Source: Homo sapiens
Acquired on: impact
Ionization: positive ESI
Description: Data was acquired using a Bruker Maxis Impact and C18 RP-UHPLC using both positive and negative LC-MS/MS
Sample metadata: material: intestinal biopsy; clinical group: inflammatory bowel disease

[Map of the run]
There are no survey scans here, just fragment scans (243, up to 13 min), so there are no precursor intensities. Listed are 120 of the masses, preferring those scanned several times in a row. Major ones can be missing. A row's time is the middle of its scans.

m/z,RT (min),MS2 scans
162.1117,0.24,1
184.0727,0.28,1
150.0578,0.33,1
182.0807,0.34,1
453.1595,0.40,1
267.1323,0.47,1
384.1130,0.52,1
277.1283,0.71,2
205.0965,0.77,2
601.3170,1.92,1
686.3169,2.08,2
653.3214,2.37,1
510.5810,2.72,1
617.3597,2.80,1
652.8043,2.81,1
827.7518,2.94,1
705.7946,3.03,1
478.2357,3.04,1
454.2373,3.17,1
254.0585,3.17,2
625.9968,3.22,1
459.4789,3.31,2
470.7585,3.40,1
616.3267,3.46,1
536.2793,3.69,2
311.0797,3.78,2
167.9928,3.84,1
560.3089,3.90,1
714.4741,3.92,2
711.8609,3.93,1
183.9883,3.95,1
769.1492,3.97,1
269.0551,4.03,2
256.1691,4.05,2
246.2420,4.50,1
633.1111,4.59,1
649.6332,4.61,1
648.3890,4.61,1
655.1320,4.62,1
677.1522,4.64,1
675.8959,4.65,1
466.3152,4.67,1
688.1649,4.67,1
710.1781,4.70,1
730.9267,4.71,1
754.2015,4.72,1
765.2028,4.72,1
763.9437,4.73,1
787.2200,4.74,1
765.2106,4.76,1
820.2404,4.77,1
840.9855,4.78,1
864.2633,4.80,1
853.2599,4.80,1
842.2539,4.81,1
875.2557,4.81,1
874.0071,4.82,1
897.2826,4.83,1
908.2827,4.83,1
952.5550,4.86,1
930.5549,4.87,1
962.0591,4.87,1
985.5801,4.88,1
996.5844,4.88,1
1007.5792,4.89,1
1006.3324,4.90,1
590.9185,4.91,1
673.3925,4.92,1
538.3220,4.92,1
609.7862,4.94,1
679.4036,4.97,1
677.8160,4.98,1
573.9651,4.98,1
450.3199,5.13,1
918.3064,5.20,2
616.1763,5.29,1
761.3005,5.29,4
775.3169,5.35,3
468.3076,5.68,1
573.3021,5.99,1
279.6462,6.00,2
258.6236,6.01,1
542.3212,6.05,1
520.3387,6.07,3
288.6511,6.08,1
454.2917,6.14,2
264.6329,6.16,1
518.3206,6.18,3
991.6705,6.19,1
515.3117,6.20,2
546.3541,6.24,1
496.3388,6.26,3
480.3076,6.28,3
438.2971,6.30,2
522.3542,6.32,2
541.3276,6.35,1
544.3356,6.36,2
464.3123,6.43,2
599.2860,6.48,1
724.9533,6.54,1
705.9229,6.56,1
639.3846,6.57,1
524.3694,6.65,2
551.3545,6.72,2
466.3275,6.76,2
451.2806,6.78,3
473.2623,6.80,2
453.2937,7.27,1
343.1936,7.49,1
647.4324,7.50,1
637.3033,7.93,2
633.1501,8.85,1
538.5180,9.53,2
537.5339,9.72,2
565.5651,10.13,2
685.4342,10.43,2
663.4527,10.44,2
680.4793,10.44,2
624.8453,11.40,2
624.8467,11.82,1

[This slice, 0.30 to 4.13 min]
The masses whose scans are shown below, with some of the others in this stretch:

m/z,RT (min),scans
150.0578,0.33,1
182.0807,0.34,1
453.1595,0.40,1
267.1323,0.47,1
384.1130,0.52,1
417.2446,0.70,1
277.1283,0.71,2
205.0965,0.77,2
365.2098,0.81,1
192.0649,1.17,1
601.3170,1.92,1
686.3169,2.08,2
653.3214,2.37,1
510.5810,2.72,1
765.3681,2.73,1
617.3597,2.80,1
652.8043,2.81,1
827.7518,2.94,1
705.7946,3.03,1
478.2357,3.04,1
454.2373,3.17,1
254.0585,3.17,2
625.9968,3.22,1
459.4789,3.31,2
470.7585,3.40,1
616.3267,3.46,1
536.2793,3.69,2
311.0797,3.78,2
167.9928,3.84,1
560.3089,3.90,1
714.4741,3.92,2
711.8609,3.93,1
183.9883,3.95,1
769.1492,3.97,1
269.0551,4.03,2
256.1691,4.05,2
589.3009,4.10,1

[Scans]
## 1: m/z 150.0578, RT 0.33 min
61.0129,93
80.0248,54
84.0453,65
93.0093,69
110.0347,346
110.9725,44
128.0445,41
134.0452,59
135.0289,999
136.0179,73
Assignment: Composition C5H12NO2S+; not identified further. A better scan would help confirm this. Much of the strong signal is not assigned to this ion.

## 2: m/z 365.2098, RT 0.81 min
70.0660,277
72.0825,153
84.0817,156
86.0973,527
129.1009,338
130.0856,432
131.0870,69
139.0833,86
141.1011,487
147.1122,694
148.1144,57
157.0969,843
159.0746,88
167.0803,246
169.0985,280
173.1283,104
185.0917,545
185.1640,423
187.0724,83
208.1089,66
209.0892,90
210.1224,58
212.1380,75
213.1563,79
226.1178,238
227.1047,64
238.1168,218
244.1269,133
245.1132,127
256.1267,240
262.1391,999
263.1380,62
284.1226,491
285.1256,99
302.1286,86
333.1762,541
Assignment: Small ions: 173.1283 C8H17N2O2+, 157.0969 C7H13N2O2+, 147.1122 C6H15N2O2+, 130.0856 C6H12NO2+. No confident formula. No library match.

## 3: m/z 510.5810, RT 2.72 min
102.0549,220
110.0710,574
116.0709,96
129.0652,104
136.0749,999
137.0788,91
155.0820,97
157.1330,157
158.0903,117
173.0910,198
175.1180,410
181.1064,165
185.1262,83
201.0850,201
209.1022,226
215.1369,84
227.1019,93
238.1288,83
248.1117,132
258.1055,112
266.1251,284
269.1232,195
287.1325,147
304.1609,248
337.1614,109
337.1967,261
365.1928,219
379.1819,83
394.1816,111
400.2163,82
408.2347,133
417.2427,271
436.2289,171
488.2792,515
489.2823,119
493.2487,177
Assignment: Small ions: 173.0910 C7H13N2O3+, 157.1330 C8H17N2O+, 129.0652 C5H9N2O2+, 116.0709 C5H10NO2+, 110.0710 C5H8N3+, 102.0549 C4H8NO2+. Possible markers: 110.0710 (histidine immonium). No confident formula. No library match.

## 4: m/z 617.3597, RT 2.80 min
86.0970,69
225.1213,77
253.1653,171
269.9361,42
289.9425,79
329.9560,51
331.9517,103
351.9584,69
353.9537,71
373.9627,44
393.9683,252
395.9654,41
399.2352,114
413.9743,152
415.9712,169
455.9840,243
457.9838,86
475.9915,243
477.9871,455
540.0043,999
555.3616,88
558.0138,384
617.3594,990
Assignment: C26H49N8O9+; most likely C26H48N8O9 as [M+H]+. No structure assigned. Much of the strong signal is not assigned to this ion.

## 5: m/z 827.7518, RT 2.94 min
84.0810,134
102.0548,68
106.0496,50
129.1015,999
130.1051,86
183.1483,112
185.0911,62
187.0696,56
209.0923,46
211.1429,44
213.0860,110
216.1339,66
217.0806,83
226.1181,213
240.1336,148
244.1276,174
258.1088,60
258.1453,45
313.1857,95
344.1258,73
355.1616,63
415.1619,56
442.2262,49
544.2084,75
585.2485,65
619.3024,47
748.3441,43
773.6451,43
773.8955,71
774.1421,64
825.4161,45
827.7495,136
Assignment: Small ions: 129.1015 C6H13N2O+, 106.0496 C3H8NO3+, 102.0548 C4H8NO2+, 84.0810 C5H10N+. No confident formula. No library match.

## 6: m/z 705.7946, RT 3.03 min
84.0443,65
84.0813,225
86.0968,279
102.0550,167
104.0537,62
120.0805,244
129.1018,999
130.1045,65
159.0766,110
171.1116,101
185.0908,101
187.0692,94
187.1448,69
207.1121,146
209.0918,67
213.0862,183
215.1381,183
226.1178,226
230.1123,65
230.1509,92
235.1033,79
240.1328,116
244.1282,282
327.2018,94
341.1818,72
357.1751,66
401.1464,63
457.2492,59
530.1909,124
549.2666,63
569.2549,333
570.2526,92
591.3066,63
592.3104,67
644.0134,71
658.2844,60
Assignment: Small ions: 129.1018 C6H13N2O+, 120.0805 C8H10N+, 102.0550 C4H8NO2+, 86.0968 C5H12N+, 84.0443 C4H6NO+. Possible markers: 120.0805 (phenylalanine immonium), 86.0968 (leucine or isoleucine immonium). No confident formula. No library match.

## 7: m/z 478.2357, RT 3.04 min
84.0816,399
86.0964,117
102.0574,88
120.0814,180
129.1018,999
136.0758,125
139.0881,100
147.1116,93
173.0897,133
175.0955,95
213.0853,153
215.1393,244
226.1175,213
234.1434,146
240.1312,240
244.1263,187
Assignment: Small ions: 136.0758 C8H10NO+, 129.1018 C6H13N2O+, 86.0964 C5H12N+. No confident formula. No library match.

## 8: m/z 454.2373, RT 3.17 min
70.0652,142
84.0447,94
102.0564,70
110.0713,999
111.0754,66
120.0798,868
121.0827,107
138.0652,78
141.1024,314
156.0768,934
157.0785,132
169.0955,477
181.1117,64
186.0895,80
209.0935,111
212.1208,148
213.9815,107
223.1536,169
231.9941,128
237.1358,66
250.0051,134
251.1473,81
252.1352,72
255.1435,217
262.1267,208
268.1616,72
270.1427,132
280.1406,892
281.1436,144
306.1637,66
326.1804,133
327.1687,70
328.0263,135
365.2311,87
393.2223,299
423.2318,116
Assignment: Small ions: 141.1024 C7H13N2O+, 138.0652 C6H8N3O+, 120.0798 C8H10N+, 84.0447 C4H6NO+, 70.0652 C4H8N+. Possible markers: 120.0798 (phenylalanine immonium). No confident formula. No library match.

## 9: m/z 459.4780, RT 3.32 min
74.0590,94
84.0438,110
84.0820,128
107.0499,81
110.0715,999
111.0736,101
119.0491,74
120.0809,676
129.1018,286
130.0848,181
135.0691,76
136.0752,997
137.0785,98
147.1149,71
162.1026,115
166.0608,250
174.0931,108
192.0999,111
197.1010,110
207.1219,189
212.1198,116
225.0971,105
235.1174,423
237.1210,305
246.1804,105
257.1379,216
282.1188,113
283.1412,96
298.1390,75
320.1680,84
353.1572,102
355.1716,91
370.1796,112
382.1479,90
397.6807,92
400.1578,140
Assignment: Small ions: 136.0752 C8H10NO+, 129.1018 C6H13N2O+, 120.0809 C8H10N+, 84.0438 C4H6NO+. Possible markers: 136.0752 (tyrosine immonium), 120.0809 (phenylalanine immonium). No confident formula. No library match.

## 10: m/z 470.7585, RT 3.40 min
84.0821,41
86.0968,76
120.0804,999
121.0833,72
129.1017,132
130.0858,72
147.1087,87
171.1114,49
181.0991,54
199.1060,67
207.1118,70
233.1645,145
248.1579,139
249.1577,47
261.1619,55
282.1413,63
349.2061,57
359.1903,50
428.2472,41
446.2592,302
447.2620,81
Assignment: Small ions: 130.0858 C6H12NO2+, 129.1017 C6H13N2O+, 120.0804 C8H10N+, 86.0968 C5H12N+. Possible markers: 120.0804 (phenylalanine immonium). No confident formula. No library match.

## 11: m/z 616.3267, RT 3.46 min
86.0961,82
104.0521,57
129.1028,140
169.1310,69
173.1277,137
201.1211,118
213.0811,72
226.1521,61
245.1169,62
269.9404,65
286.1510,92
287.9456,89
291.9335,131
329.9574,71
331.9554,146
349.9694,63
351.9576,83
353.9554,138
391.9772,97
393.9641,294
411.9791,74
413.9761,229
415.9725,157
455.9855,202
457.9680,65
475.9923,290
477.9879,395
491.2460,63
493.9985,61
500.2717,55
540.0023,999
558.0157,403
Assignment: Small ions: 173.1277 C8H17N2O2+, 86.0961 C5H12N+. No confident formula. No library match.

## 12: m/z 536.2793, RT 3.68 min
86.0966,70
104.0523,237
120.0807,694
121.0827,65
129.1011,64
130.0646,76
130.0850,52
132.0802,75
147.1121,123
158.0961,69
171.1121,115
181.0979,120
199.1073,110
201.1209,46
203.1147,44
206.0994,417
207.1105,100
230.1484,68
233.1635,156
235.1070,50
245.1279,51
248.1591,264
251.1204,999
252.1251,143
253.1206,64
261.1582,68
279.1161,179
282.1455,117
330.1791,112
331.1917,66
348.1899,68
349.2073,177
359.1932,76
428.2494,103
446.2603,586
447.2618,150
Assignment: Small ions: 171.1121 C8H15N2O2+, 158.0961 C11H12N+, 147.1121 C6H15N2O2+, 132.0802 C9H10N+, 130.0646 C9H8N+, 120.0807 C8H10N+, 86.0966 C5H12N+. Possible markers: 120.0807 (phenylalanine immonium). No confident formula. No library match.

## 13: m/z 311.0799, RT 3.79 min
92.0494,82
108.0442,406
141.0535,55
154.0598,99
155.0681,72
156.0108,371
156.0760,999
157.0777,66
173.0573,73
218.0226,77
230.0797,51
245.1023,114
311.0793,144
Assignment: [M+H]+ of C12H14N4O4S, probably Sulfadimethoxine, COc1cc(NS(=O)(=O)c2ccc(N)cc2)nc(OC)n1. Confidence 0.79. Class: Benzene and substituted derivatives.
Possible structures for C12H14N4O4S [M+H]+ (probability):
Sulfadimethoxine, COc1cc(NS(=O)(=O)c2ccc(N)cc2)nc(OC)n1 0.79
sulphamoprine, COc1cc(OC)nc(NS(=O)(=O)c2ccc(N)cc2)n1 0.09
Sulfadoxine, COc1ncnc(NS(=O)(=O)c2ccc(N)cc2)c1OC 0.05
something else 0.07
Assigned peaks:
92.0494: C6H6N+ (*c1ccc(N)cc1)
108.0442: C6H6NO+
141.0535: C7H9O3+
154.0598: C6H8N3O2+ (*Nc1cc(OC)nc(OC)n1)
156.0108: C6H6NO2S+ (*S(=O)(=O)c1ccc(N)cc1)
156.0760: C6H10N3O2+ (*Nc1cc(OC)nc(OC)n1)
218.0226: C6H8N3O4S+ (*S(=O)(=O)Nc1cc(OC)nc(OC)n1)
245.1023: C12H13N4O2+ loss of H2O2S
311.0793: precursor

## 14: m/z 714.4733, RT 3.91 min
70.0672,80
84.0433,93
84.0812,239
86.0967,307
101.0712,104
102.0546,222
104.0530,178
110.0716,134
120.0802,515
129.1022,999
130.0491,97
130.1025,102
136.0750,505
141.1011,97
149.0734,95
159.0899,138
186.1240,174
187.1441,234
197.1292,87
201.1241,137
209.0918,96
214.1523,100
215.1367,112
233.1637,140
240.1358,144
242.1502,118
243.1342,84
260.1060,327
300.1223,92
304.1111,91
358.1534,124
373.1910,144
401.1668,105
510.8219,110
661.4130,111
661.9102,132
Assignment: Small ions: 136.0750 C8H10NO+, 130.0491 C5H8NO3+, 129.1022 C6H13N2O+, 120.0802 C8H10N+, 102.0546 C4H8NO2+, 101.0712 C4H9N2O+, 86.0967 C5H12N+, 84.0812 C5H10N+. Possible markers: 136.0750 (tyrosine immonium), 120.0802 (phenylalanine immonium), 86.0967 (leucine or isoleucine immonium). No confident formula. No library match.

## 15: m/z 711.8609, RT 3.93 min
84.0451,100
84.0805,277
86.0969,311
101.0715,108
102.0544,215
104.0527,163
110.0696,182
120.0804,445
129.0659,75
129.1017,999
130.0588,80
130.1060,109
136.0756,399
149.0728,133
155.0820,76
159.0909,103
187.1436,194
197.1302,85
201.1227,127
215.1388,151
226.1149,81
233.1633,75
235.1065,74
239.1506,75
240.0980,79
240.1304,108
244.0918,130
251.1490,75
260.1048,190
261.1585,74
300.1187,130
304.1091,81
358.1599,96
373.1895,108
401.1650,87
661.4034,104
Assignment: Small ions: 159.0909 C10H11N2+, 136.0756 C8H10NO+, 129.1017 C6H13N2O+, 129.0659 C5H9N2O2+, 120.0804 C8H10N+, 102.0544 C4H8NO2+, 84.0805 C5H10N+. Possible markers: 136.0756 (tyrosine immonium), 120.0804 (phenylalanine immonium), 84.0805 (lysine or pipecolate immonium). No confident formula. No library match.

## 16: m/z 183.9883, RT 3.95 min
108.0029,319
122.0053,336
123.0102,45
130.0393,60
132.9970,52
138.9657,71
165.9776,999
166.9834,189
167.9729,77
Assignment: Tentatively 2-hydroxysulfanyl-1,3-benzothiazole, OSc1nc2ccccc2s1 (C7H5NOS2, [M+H]+). Confidence 0.60.
Possible structures for C7H5NOS2 [M+H]+ (probability):
2-hydroxysulfanyl-1,3-benzothiazole, OSc1nc2ccccc2s1 0.60
something else 0.40
Assigned peaks:
108.0029: C6H4S+•
122.0053: C6H4NS+ loss of CH2OS
165.9776: C7H4NS2+ loss of H2O

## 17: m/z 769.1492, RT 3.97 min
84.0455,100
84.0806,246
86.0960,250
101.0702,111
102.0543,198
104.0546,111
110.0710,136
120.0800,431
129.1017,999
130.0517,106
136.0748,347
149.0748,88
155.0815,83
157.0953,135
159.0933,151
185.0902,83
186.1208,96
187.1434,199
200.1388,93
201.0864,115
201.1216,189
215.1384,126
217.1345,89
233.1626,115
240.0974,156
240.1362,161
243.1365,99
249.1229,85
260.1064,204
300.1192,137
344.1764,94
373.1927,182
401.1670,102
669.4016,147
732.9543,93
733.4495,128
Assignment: Small ions: 155.0815 C7H11N2O2+, 129.1017 C6H13N2O+, 120.0800 C8H10N+, 110.0710 C5H8N3+, 102.0543 C4H8NO2+, 101.0702 C4H9N2O+, 86.0960 C5H12N+, 84.0806 C5H10N+. Possible markers: 120.0800 (phenylalanine immonium), 86.0960 (leucine or isoleucine immonium), 84.0806 (lysine or pipecolate immonium). No confident formula. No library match.

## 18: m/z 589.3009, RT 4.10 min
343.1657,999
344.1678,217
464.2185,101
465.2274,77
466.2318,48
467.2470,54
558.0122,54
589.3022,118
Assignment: Tentatively C=CC1=C(C)C(CC2=NC(=Cc3[nH]c(CC4NC(=O)C(C)=C4CC)c(C)c3CCC(=O)O)C(CCC(=O)O)=C2C)NC1=O (C33H40N4O6, [M+H]+). Confidence 0.58. Class: Tetrapyrroles and derivatives.
Possible structures for C33H40N4O6 [M+H]+ (probability):
C=CC1=C(C)C(CC2=NC(=Cc3[nH]c(CC4NC(=O)C(C)=C4CC)c(C)c3CCC(=O)O)C(CCC(=O)O)=C2C)NC1=O 0.58
something else 0.42
Assigned peaks:
343.1657: C22H21N3O+•
465.2274: C28H33O6+
466.2318: C26H32N3O5+
589.3022: precursor

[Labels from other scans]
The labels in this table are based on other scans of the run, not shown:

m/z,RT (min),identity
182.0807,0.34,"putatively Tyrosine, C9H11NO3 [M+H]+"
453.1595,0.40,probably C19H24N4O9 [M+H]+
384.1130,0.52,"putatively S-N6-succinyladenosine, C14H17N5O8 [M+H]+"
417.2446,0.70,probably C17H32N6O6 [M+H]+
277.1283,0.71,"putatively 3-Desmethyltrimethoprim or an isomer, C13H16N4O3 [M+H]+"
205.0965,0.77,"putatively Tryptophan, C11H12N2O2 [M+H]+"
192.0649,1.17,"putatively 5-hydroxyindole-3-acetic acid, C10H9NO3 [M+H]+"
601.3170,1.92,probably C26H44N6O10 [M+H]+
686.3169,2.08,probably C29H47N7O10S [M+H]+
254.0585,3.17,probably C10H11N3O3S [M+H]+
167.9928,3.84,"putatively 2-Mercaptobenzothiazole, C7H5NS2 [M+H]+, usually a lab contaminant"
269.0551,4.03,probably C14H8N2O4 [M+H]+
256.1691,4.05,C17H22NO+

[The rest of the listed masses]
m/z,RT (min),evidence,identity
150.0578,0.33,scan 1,probably C5H12NO2S+ (the spectrum may be mixed)
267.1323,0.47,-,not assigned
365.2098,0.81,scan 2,not assigned
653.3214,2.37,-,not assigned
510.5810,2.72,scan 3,not assigned
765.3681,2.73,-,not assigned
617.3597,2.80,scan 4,probably C26H48N8O9 [M+H]+ (the spectrum may be mixed)
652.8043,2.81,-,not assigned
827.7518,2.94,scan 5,not assigned
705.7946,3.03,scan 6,not assigned
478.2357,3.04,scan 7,not assigned
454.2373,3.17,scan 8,not assigned
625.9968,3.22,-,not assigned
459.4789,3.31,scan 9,not assigned
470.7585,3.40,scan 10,not assigned
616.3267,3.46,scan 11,not assigned
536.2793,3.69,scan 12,not assigned
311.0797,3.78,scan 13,"likely Sulfadimethoxine, C12H14N4O4S [M+H]+, often an added standard"
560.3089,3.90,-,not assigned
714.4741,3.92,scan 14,not assigned
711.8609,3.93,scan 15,not assigned
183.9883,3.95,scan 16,"tentatively 2-hydroxysulfanyl-1,3-benzothiazole, C7H5NOS2 [M+H]+, usually a lab contaminant"
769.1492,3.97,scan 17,not assigned
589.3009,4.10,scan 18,"tentatively C=CC1=C(C)C(CC2=NC(=Cc3[nH]c(CC4NC(=O)C(C)=C4CC)c(C)c3CCC(=O)O)C(CCC(=O)O)=C2C)NC1=O, C33H40N4O6 [M+H]+"